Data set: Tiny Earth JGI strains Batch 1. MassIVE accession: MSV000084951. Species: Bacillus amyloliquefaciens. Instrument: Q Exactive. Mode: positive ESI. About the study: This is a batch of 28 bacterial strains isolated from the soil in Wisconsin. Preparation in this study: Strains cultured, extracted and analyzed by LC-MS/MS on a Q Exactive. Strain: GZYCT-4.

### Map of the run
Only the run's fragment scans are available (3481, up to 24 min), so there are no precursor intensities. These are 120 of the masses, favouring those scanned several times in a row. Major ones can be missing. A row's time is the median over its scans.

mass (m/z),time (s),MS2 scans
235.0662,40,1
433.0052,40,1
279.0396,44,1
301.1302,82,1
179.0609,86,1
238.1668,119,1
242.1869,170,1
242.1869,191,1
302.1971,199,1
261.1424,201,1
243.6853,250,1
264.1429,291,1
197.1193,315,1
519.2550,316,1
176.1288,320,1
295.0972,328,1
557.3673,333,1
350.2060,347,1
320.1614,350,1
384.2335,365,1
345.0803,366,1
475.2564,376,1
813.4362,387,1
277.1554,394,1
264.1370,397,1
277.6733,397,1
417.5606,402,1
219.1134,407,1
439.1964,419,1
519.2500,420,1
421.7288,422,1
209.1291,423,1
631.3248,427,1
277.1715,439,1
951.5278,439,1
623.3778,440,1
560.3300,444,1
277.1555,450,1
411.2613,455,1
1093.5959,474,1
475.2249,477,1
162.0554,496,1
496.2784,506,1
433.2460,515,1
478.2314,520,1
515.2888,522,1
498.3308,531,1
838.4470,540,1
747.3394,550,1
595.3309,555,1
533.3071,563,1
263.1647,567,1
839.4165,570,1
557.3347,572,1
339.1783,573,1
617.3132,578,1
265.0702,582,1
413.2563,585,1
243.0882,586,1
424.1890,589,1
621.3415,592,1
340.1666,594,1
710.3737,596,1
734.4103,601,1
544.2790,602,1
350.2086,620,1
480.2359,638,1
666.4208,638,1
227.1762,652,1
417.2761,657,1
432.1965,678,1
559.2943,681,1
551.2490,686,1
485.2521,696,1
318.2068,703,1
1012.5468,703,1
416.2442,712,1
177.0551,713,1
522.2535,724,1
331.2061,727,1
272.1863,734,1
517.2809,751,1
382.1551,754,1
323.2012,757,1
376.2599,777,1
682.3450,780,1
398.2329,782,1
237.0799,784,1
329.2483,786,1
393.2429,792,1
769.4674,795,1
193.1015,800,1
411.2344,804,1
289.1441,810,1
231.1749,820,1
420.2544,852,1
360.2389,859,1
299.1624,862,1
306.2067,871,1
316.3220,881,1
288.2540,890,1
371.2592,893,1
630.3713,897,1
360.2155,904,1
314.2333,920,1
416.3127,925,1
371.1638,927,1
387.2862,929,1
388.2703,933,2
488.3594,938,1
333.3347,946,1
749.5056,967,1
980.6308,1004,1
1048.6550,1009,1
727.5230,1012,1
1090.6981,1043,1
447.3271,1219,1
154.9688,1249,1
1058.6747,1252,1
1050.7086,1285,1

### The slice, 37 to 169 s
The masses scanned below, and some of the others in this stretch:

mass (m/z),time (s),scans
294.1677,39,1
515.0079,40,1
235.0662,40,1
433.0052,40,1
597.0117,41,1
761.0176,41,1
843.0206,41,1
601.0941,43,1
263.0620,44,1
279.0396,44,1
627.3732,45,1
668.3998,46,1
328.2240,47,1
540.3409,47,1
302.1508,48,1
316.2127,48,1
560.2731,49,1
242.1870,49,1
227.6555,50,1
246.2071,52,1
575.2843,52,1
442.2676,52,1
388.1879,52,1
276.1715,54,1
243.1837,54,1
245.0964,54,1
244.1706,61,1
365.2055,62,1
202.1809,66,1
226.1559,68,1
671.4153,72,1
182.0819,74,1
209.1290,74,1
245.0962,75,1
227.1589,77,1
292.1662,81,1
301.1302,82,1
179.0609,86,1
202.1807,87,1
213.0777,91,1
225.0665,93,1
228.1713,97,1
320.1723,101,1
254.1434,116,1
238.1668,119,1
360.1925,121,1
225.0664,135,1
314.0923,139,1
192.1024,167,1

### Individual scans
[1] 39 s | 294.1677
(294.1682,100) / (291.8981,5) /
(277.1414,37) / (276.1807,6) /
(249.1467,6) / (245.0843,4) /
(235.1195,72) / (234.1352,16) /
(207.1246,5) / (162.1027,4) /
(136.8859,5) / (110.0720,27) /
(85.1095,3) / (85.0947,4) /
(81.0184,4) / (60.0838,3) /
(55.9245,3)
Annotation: Likely formula C12H19N7O2 ([M+H]+, ion C12H20N7O2+).
Assigned peaks: 294.1682 = precursor; 277.1414 = C12H17N6O2+ loss of NH3; 249.1467 = C11H17N6O+ loss of CH3NO; 235.1195 = C11H15N4O2+ loss of CH5N3; 234.1352 = C11H16N5O+ loss of CH4N2O; 207.1246 = C10H15N4O+ loss of C2H5N3O; 162.1027 = C9H12N3+ loss of C3H8N4O2; 110.0720 = C5H8N3+ loss of C7H12N4O2
Chance of each structure for C12H19N7O2 [M+H]+: N=C(N)NCCCC1NC(=O)C(Cc2cnc[nH]2)NC1=O (in silico) 0.20; none of these 0.80

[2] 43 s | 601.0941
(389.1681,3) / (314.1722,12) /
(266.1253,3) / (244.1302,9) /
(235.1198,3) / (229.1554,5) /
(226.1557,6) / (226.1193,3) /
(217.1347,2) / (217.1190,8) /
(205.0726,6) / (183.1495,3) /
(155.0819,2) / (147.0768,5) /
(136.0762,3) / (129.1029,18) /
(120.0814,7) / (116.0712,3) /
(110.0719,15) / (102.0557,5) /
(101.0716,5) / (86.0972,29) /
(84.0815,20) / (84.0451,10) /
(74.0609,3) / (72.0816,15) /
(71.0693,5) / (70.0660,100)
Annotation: Low-mass fragments fit 147.0768 C5H11N2O3+, 129.1029 C6H13N2O+, 120.0814 C8H10N+, 110.0719 C5H8N3+, 101.0716 C4H9N2O+, 86.0972 C5H12N+, 84.0815 C5H10N+, 84.0451 C4H6NO+. Possible markers: 86.0972 (leucine or isoleucine immonium), 84.0815 (lysine or pipecolate immonium).

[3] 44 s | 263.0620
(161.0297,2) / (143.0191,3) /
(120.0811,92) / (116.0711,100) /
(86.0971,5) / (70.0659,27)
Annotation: Ranked ion formulas (unconfirmed): C10H16ClN2O2S+ 0.24.

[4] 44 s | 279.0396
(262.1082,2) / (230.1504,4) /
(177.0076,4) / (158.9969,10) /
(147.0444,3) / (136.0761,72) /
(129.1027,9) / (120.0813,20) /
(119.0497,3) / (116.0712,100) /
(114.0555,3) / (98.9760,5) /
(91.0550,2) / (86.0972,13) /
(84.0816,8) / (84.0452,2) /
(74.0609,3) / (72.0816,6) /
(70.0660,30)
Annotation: Low-mass fragments fit 116.0712 C5H10NO2+, 84.0816 C5H10N+.

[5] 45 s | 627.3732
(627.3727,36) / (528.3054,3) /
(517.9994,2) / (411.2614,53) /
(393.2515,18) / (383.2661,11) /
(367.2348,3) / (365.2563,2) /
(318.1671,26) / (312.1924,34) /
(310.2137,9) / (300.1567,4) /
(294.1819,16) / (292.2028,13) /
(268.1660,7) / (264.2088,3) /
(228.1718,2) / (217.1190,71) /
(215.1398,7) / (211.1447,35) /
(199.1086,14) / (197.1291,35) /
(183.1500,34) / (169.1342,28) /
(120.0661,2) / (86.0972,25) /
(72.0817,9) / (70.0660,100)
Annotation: Tentatively CCC(C)C(NC(=O)C1CCCN1C(=O)C(N)C(C)C)C(=O)NC(C(=O)N1CCCC1C(=O)NC(C(=O)O)C(C)O)C(C)O or a related isomer (C29H50N6O9, [M+H]+).
Assigned peaks: 627.3727 = precursor; 393.2515 = C20H33N4O4+; 318.1671 = C13H24N3O6+; 312.1924 = C15H26N3O4+; 310.2137 = C16H28N3O3+; 300.1567 = C13H22N3O5+; 294.1819 = C15H24N3O3+; 292.2028 = C16H26N3O2+; 268.1660 = C13H22N3O3+; 217.1190 = C9H17N2O4+; 215.1398 = C10H19N2O3+; 211.1447 = C11H19N2O2+; 199.1086 = C9H15N2O3+; 197.1291 = C10H17N2O2+; 183.1500 = C10H19N2O+; 169.1342 = C9H17N2O+; 86.0972 = C5H12N+; 72.0817 = C4H10N+; 70.0660 = C4H8N+
Chance of each structure for C29H50N6O9 [M+H]+: CCC(C)C(NC(=O)C1CCCN1C(=O)C(N)C(C)C)C(=O)NC(C(=O)N1CCCC1C(=O)NC(C(=O)O)C(C)O)C(C)O 0.12; CC(C)CC(NC(=O)C1CCCN1C(=O)C(N)C(C)C)C(=O)NC(C(=O)N1CCCC1C(=O)NC(C(=O)O)C(C)O)C(C)O (in silico) 0.03; none of these 0.85

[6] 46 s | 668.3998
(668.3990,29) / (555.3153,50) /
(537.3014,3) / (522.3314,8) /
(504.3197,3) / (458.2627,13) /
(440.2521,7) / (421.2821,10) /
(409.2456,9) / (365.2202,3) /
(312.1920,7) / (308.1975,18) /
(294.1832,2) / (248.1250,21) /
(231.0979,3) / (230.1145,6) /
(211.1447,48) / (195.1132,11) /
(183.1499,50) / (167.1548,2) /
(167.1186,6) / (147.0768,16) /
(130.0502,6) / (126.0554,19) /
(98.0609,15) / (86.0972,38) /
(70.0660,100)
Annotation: Tentatively CCC(C)C(N)C(=O)N1CCCC1C(=O)N1CCCC1C(=O)NC(CC(C)C)C(=O)NC(C(=O)NC(CCC(N)=O)C(=O)O)C(C)O or a related isomer (C31H53N7O9, [M+H]+). Likely class: Polypeptides.
Assigned peaks: 668.3990 = precursor; 555.3153 = C25H43N6O8+ loss of C6H11NO; 522.3314 = C26H44N5O6+ loss of C5H10N2O3; 458.2627 = C20H36N5O7+; 440.2521 = C20H34N5O6+; 308.1975 = C16H26N3O3+; 248.1250 = C9H18N3O5+; 230.1145 = C9H16N3O4+; 211.1447 = C11H19N2O2+; 195.1132 = C10H15N2O2+; 183.1499 = C10H19N2O+; 167.1186 = C9H15N2O+; 147.0768 = C5H11N2O3+; 130.0502 = C5H8NO3+; 126.0554 = C6H8NO2+; 98.0609 = C5H8NO+; 86.0972 = C5H12N+; 70.0660 = C4H8N+
Chance of each structure for C31H53N7O9 [M+H]+: CCC(C)C(N)C(=O)N1CCCC1C(=O)N1CCCC1C(=O)NC(CC(C)C)C(=O)NC(C(=O)NC(CCC(N)=O)C(=O)O)C(C)O 0.20; none of these 0.80

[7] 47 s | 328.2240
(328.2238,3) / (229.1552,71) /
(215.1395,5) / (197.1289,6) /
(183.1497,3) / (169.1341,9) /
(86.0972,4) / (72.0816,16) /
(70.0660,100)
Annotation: Tentatively Diprotin B, CC(C)CC(NC(=O)C1CCCN1C(=O)C(N)C(C)C)C(=O)O or a related isomer (C16H29N3O4, [M+H]+).
Assigned peaks: 328.2238 = precursor; 229.1552 = C11H21N2O3+ loss of C5H9NO; 215.1395 = C10H19N2O3+ loss of C6H11NO; 197.1289 = C10H17N2O2+ loss of C6H13NO2; 169.1341 = C9H17N2O+ loss of C7H13NO3; 86.0972 = C5H12N+; 72.0816 = C4H10N+; 70.0660 = C4H8N+
Chance of each structure for C16H29N3O4 [M+H]+: Diprotin B, CC(C)CC(NC(=O)C1CCCN1C(=O)C(N)C(C)C)C(=O)O 0.30; CCC(C)C(NC(=O)C1CCCN1C(=O)C(N)C(C)C)C(=O)O 0.11; none of these 0.59

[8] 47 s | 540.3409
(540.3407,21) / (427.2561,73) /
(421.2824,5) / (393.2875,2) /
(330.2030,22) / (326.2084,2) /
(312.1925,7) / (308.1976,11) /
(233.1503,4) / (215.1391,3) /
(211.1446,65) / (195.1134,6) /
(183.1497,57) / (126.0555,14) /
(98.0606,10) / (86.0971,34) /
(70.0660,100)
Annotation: Tentatively CCC(C)C(N)C(=O)N1CCCC1C(=O)N1CCCC1C(=O)NC(CC(C)C)C(=O)NC(C(=O)O)C(C)O or a related isomer (C26H45N5O7, [M+H]+). Likely class: Polypeptides.
Assigned peaks: 540.3407 = precursor; 427.2561 = C20H35N4O6+ loss of C6H11NO; 421.2824 = C22H37N4O4+ loss of C4H9NO3; 330.2030 = C15H28N3O5+; 312.1925 = C15H26N3O4+; 308.1976 = C16H26N3O3+; 233.1503 = C10H21N2O4+; 211.1446 = C11H19N2O2+; 195.1134 = C10H15N2O2+; 183.1497 = C10H19N2O+; 126.0555 = C6H8NO2+; 98.0606 = C5H8NO+; 86.0971 = C5H12N+; 70.0660 = C4H8N+
Chance of each structure for C26H45N5O7 [M+H]+: CCC(C)C(N)C(=O)N1CCCC1C(=O)N1CCCC1C(=O)NC(CC(C)C)C(=O)NC(C(=O)O)C(C)O 0.28; CCC(C)C(N)C(=O)N1CCCC1C(=O)N1CCCC1C(=O)NC(C(=O)NC(C(=O)O)C(C)O)C(C)CC (in silico) 0.03; CC(C)CC(N)C(=O)N1CCCC1C(=O)N1CCCC1C(=O)NC(CC(C)C)C(=O)NC(C(=O)O)C(C)O (in silico) 0.03; none of these 0.66

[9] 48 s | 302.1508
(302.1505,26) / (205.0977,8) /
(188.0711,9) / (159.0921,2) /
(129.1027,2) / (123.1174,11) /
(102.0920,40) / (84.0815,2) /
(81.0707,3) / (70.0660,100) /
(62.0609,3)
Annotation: Tentatively prolyltryptophan, O=C(O)C(Cc1c[nH]c2ccccc12)NC(=O)C1CCCN1 or a related isomer (C16H19N3O3, [M+H]+).
Assigned peaks: 302.1505 = precursor; 205.0977 = C11H13N2O2+ loss of C5H7NO; 188.0711 = C11H10NO2+ loss of C5H10N2O; 123.1174 = C9H15+ loss of C7H5N3O3; 102.0920 = C5H12NO+; 70.0660 = C4H8N+
Chance of each structure for C16H19N3O3 [M+H]+: prolyltryptophan, O=C(O)C(Cc1c[nH]c2ccccc12)NC(=O)C1CCCN1 0.41; none of these 0.59

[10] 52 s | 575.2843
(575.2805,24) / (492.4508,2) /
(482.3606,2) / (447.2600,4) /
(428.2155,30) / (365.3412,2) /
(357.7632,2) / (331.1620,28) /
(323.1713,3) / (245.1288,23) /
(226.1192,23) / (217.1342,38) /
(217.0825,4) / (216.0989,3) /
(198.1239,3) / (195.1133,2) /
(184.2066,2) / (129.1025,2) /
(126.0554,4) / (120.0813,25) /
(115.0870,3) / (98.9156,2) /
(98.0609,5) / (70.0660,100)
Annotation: [M+H]+ of C27H38N6O8; probably NC(=O)CCC(NC(=O)C1CCCN1C(=O)C1CCCN1C(=O)C(N)Cc1ccccc1)C(=O)NC(CO)C(=O)O or a near isomer.
Assigned peaks: 575.2805 = precursor; 428.2155 = C18H30N5O7+ loss of C9H9NO; 331.1620 = C13H23N4O6+; 245.1288 = C14H17N2O2+; 226.1192 = C10H16N3O3+; 217.1342 = C13H17N2O+; 120.0813 = C8H10N+; 98.0609 = C5H8NO+; 70.0660 = C4H8N+

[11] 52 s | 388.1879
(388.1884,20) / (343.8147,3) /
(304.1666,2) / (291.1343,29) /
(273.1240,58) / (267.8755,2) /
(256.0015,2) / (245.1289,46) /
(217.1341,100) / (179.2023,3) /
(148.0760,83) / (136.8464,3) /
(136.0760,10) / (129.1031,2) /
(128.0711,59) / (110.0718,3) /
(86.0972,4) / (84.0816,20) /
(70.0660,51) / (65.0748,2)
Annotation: Tentative composition C20H26N3O5+.
Assigned peaks: 388.1884 = precursor; 291.1343 = C15H19N2O4+ loss of C5H7NO; 273.1240 = C15H17N2O3+ loss of C5H9NO2; 245.1289 = C14H17N2O2+ loss of C6H9NO3; 217.1341 = C13H17N2O+ loss of C7H9NO4; 148.0760 = C9H10NO+; 136.0760 = C8H10NO+; 128.0711 = C6H10NO2+; 84.0816 = C5H10N+; 70.0660 = C4H8N+

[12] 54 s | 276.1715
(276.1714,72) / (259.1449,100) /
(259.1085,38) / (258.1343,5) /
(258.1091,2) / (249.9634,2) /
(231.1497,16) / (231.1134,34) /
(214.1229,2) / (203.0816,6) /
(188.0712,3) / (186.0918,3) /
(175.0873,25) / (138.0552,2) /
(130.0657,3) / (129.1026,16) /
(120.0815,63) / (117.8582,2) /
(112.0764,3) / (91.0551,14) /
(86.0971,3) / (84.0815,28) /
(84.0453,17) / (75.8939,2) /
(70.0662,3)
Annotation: Tentative composition C15H22N3O2+.
Assigned peaks: 276.1714 = precursor; 259.1449 = C15H19N2O2+ loss of NH3; 231.1497 = C14H19N2O+ loss of CH3NO; 231.1134 = C13H15N2O2+ loss of C2H7N; 203.0816 = C11H11N2O2+ loss of C4H11N; 175.0873 = C10H11N2O+ loss of C5H11NO; 129.1026 = C6H13N2O+ loss of C9H9NO; 120.0815 = C8H10N+ loss of C7H12N2O2; 91.0551 = C7H7+ loss of C8H15N3O2; 84.0815 = C5H10N+ loss of C10H12N2O2; 84.0453 = C4H6NO+ loss of C11H16N2O
Chance of each structure for C15H21N3O2 [M+H]+: 3-(4-aminobutyl)-6-benzylpiperazine-2,5-dione, NCCCCC1NC(=O)C(Cc2ccccc2)NC1=O 0.33; none of these 0.67

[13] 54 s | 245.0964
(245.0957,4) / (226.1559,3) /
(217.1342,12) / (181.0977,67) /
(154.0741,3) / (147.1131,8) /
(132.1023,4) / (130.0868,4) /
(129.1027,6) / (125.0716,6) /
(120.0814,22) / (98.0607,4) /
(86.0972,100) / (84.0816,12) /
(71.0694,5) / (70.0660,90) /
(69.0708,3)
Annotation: Likely formula C10H16N2O3S ([M+H]+, ion C10H17N2O3S+). This scan alone may not settle the call.
Assigned peaks: 245.0957 = precursor; 181.0977 = C9H13N2O2+ loss of CH4OS; 147.1131 = C6H15N2O2+ loss of C4H2OS; 129.1027 = C6H13N2O+ loss of C4H4O2S; 125.0716 = C6H9N2O+ loss of C4H8O2S; 120.0814 = C8H10N+ loss of C2H7NO3S; 86.0972 = C5H12N+ loss of C5H5NO3S; 84.0816 = C5H10N+ loss of C5H7NO3S; 70.0660 = C4H8N+ loss of C6H9NO3S
Chance of each structure for C10H16N2O3S [M+H]+: Cyclo(L-Pro-OMet), C[S+]([O-])CCC1NC(=O)C2CCCN2C1=O 0.45; none of these 0.55

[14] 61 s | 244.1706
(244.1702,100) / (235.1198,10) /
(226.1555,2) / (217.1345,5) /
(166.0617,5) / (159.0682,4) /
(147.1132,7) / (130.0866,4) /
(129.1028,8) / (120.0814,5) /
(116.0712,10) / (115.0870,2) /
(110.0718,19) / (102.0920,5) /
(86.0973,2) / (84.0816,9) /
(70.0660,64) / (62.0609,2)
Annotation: Low-mass fragments fit 120.0814 C8H10N+.

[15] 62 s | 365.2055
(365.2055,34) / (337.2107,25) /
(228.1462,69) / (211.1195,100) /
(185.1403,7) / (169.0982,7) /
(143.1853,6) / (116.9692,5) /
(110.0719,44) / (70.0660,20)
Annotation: Mass differences fit CO to 337.2107. Low-mass fragments fit 169.0982 C8H13N2O2+, 110.0719 C5H8N3+. Possible markers: 110.0719 (histidine immonium).

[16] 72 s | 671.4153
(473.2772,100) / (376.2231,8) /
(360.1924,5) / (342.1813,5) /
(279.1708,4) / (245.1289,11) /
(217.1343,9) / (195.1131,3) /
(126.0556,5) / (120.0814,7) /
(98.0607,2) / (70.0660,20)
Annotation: Tentatively CC(C)CC(NC(=O)C(Cc1ccccc1)NC(=O)C1CCCN1C(=O)C1CCCN1C(=O)C(NC(=O)C(N)C(C)C)C(C)C)C(=O)O or a related isomer (C35H54N6O7, [M+H]+).
Assigned peaks: 473.2772 = C25H37N4O5+ loss of C10H18N2O2; 360.1924 = C19H26N3O4+; 279.1708 = C15H23N2O3+; 245.1289 = C14H17N2O2+; 217.1343 = C13H17N2O+; 126.0556 = C6H8NO2+; 120.0814 = C8H10N+; 70.0660 = C4H8N+

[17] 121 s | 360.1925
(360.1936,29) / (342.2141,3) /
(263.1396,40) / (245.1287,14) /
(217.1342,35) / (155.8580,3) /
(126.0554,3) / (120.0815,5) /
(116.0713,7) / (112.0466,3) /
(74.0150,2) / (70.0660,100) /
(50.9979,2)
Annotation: Tentatively Pro-Pro-Phe, O=C(O)C(Cc1ccccc1)NC(=O)C1CCCN1C(=O)C1CCCN1 or a related isomer (C19H25N3O4, [M+H]+).
Assigned peaks: 360.1936 = precursor; 263.1396 = C14H19N2O3+ loss of C5H7NO; 245.1287 = C14H17N2O2+ loss of C5H9NO2; 217.1342 = C13H17N2O+ loss of C6H9NO3; 120.0815 = C8H10N+; 116.0713 = C5H10NO2+; 70.0660 = C4H8N+
Chance of each structure for C19H25N3O4 [M+H]+: Pro-Pro-Phe, O=C(O)C(Cc1ccccc1)NC(=O)C1CCCN1C(=O)C1CCCN1 0.35; Pro-Phe-Pro, O=C(NC(Cc1ccccc1)C(=O)N1CCCC1C(=O)O)C1CCCN1 0.04; none of these 0.61

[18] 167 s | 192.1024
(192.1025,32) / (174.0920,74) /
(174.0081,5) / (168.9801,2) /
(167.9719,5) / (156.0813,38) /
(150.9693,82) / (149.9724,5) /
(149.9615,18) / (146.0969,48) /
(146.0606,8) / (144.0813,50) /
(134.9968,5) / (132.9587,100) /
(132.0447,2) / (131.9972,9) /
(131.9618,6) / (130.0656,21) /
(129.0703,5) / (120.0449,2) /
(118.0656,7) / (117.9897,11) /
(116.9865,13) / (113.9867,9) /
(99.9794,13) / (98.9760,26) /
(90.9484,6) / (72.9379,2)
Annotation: Tentative composition C11H14NO2+.

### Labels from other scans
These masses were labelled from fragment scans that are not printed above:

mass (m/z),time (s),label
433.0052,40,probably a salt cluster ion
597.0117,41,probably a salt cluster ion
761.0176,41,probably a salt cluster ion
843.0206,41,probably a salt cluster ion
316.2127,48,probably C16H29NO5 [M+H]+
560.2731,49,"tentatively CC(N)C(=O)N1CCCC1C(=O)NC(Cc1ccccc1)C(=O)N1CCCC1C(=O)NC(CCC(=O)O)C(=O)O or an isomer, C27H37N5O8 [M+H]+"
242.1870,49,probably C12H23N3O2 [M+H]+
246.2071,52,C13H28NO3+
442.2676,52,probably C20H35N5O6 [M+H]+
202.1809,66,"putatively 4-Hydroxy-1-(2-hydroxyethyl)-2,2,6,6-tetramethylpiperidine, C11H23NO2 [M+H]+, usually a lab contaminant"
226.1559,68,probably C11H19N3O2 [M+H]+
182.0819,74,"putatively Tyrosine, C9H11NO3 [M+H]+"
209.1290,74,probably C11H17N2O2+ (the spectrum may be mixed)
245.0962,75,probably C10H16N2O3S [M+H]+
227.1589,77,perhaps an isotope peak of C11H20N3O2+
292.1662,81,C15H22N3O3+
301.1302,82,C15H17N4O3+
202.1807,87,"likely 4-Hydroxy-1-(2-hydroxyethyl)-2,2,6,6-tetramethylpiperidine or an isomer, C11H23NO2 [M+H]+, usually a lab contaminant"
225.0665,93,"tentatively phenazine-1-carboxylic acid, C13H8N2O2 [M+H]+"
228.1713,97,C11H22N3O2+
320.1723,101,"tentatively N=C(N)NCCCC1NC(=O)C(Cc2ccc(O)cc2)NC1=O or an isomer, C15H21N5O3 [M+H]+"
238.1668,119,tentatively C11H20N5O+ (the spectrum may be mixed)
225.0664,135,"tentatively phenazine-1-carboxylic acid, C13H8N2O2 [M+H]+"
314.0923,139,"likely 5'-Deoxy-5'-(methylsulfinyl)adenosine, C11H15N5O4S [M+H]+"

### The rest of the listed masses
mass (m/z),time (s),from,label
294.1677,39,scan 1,probably C12H19N7O2 [M+H]+
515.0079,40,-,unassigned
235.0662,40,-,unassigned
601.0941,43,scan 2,unassigned
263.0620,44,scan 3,unassigned
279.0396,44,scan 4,unassigned
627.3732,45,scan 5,"tentatively CCC(C)C(NC(=O)C1CCCN1C(=O)C(N)C(C)C)C(=O)NC(C(=O)N1CCCC1C(=O)NC(C(=O)O)C(C)O)C(C)O or an isomer, C29H50N6O9 [M+H]+"
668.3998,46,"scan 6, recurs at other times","tentatively CCC(C)C(N)C(=O)N1CCCC1C(=O)N1CCCC1C(=O)NC(CC(C)C)C(=O)NC(C(=O)NC(CCC(N)=O)C(=O)O)C(C)O or an isomer, C31H53N7O9 [M+H]+ (perhaps background, or a peak's tail)"
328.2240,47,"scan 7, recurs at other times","tentatively Diprotin B or an isomer, C16H29N3O4 [M+H]+ (perhaps background, or a peak's tail)"
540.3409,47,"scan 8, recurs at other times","tentatively CCC(C)C(N)C(=O)N1CCCC1C(=O)N1CCCC1C(=O)NC(CC(C)C)C(=O)NC(C(=O)O)C(C)O or an isomer, C26H45N5O7 [M+H]+ (perhaps background, or a peak's tail)"
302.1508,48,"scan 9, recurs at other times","tentatively prolyltryptophan or an isomer, C16H19N3O3 [M+H]+ (perhaps background, or a peak's tail)"
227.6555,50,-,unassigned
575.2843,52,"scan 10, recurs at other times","likely NC(=O)CCC(NC(=O)C1CCCN1C(=O)C1CCCN1C(=O)C(N)Cc1ccccc1)C(=O)NC(CO)C(=O)O or an isomer, C27H38N6O8 [M+H]+ (perhaps background, or a peak's tail)"
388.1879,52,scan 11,tentatively C20H26N3O5+
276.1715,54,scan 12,tentatively C15H22N3O2+
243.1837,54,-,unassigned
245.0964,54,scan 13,probably C10H16N2O3S [M+H]+
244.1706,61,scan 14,unassigned
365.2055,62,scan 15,unassigned
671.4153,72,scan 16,"tentatively CC(C)CC(NC(=O)C(Cc1ccccc1)NC(=O)C1CCCN1C(=O)C1CCCN1C(=O)C(NC(=O)C(N)C(C)C)C(C)C)C(=O)O or an isomer, C35H54N6O7 [M+H]+"
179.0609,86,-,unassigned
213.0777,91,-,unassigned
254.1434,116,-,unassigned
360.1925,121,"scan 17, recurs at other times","tentatively Pro-Pro-Phe or an isomer, C19H25N3O4 [M+H]+ (perhaps background, or a peak's tail)"
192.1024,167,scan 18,tentatively C11H14NO2+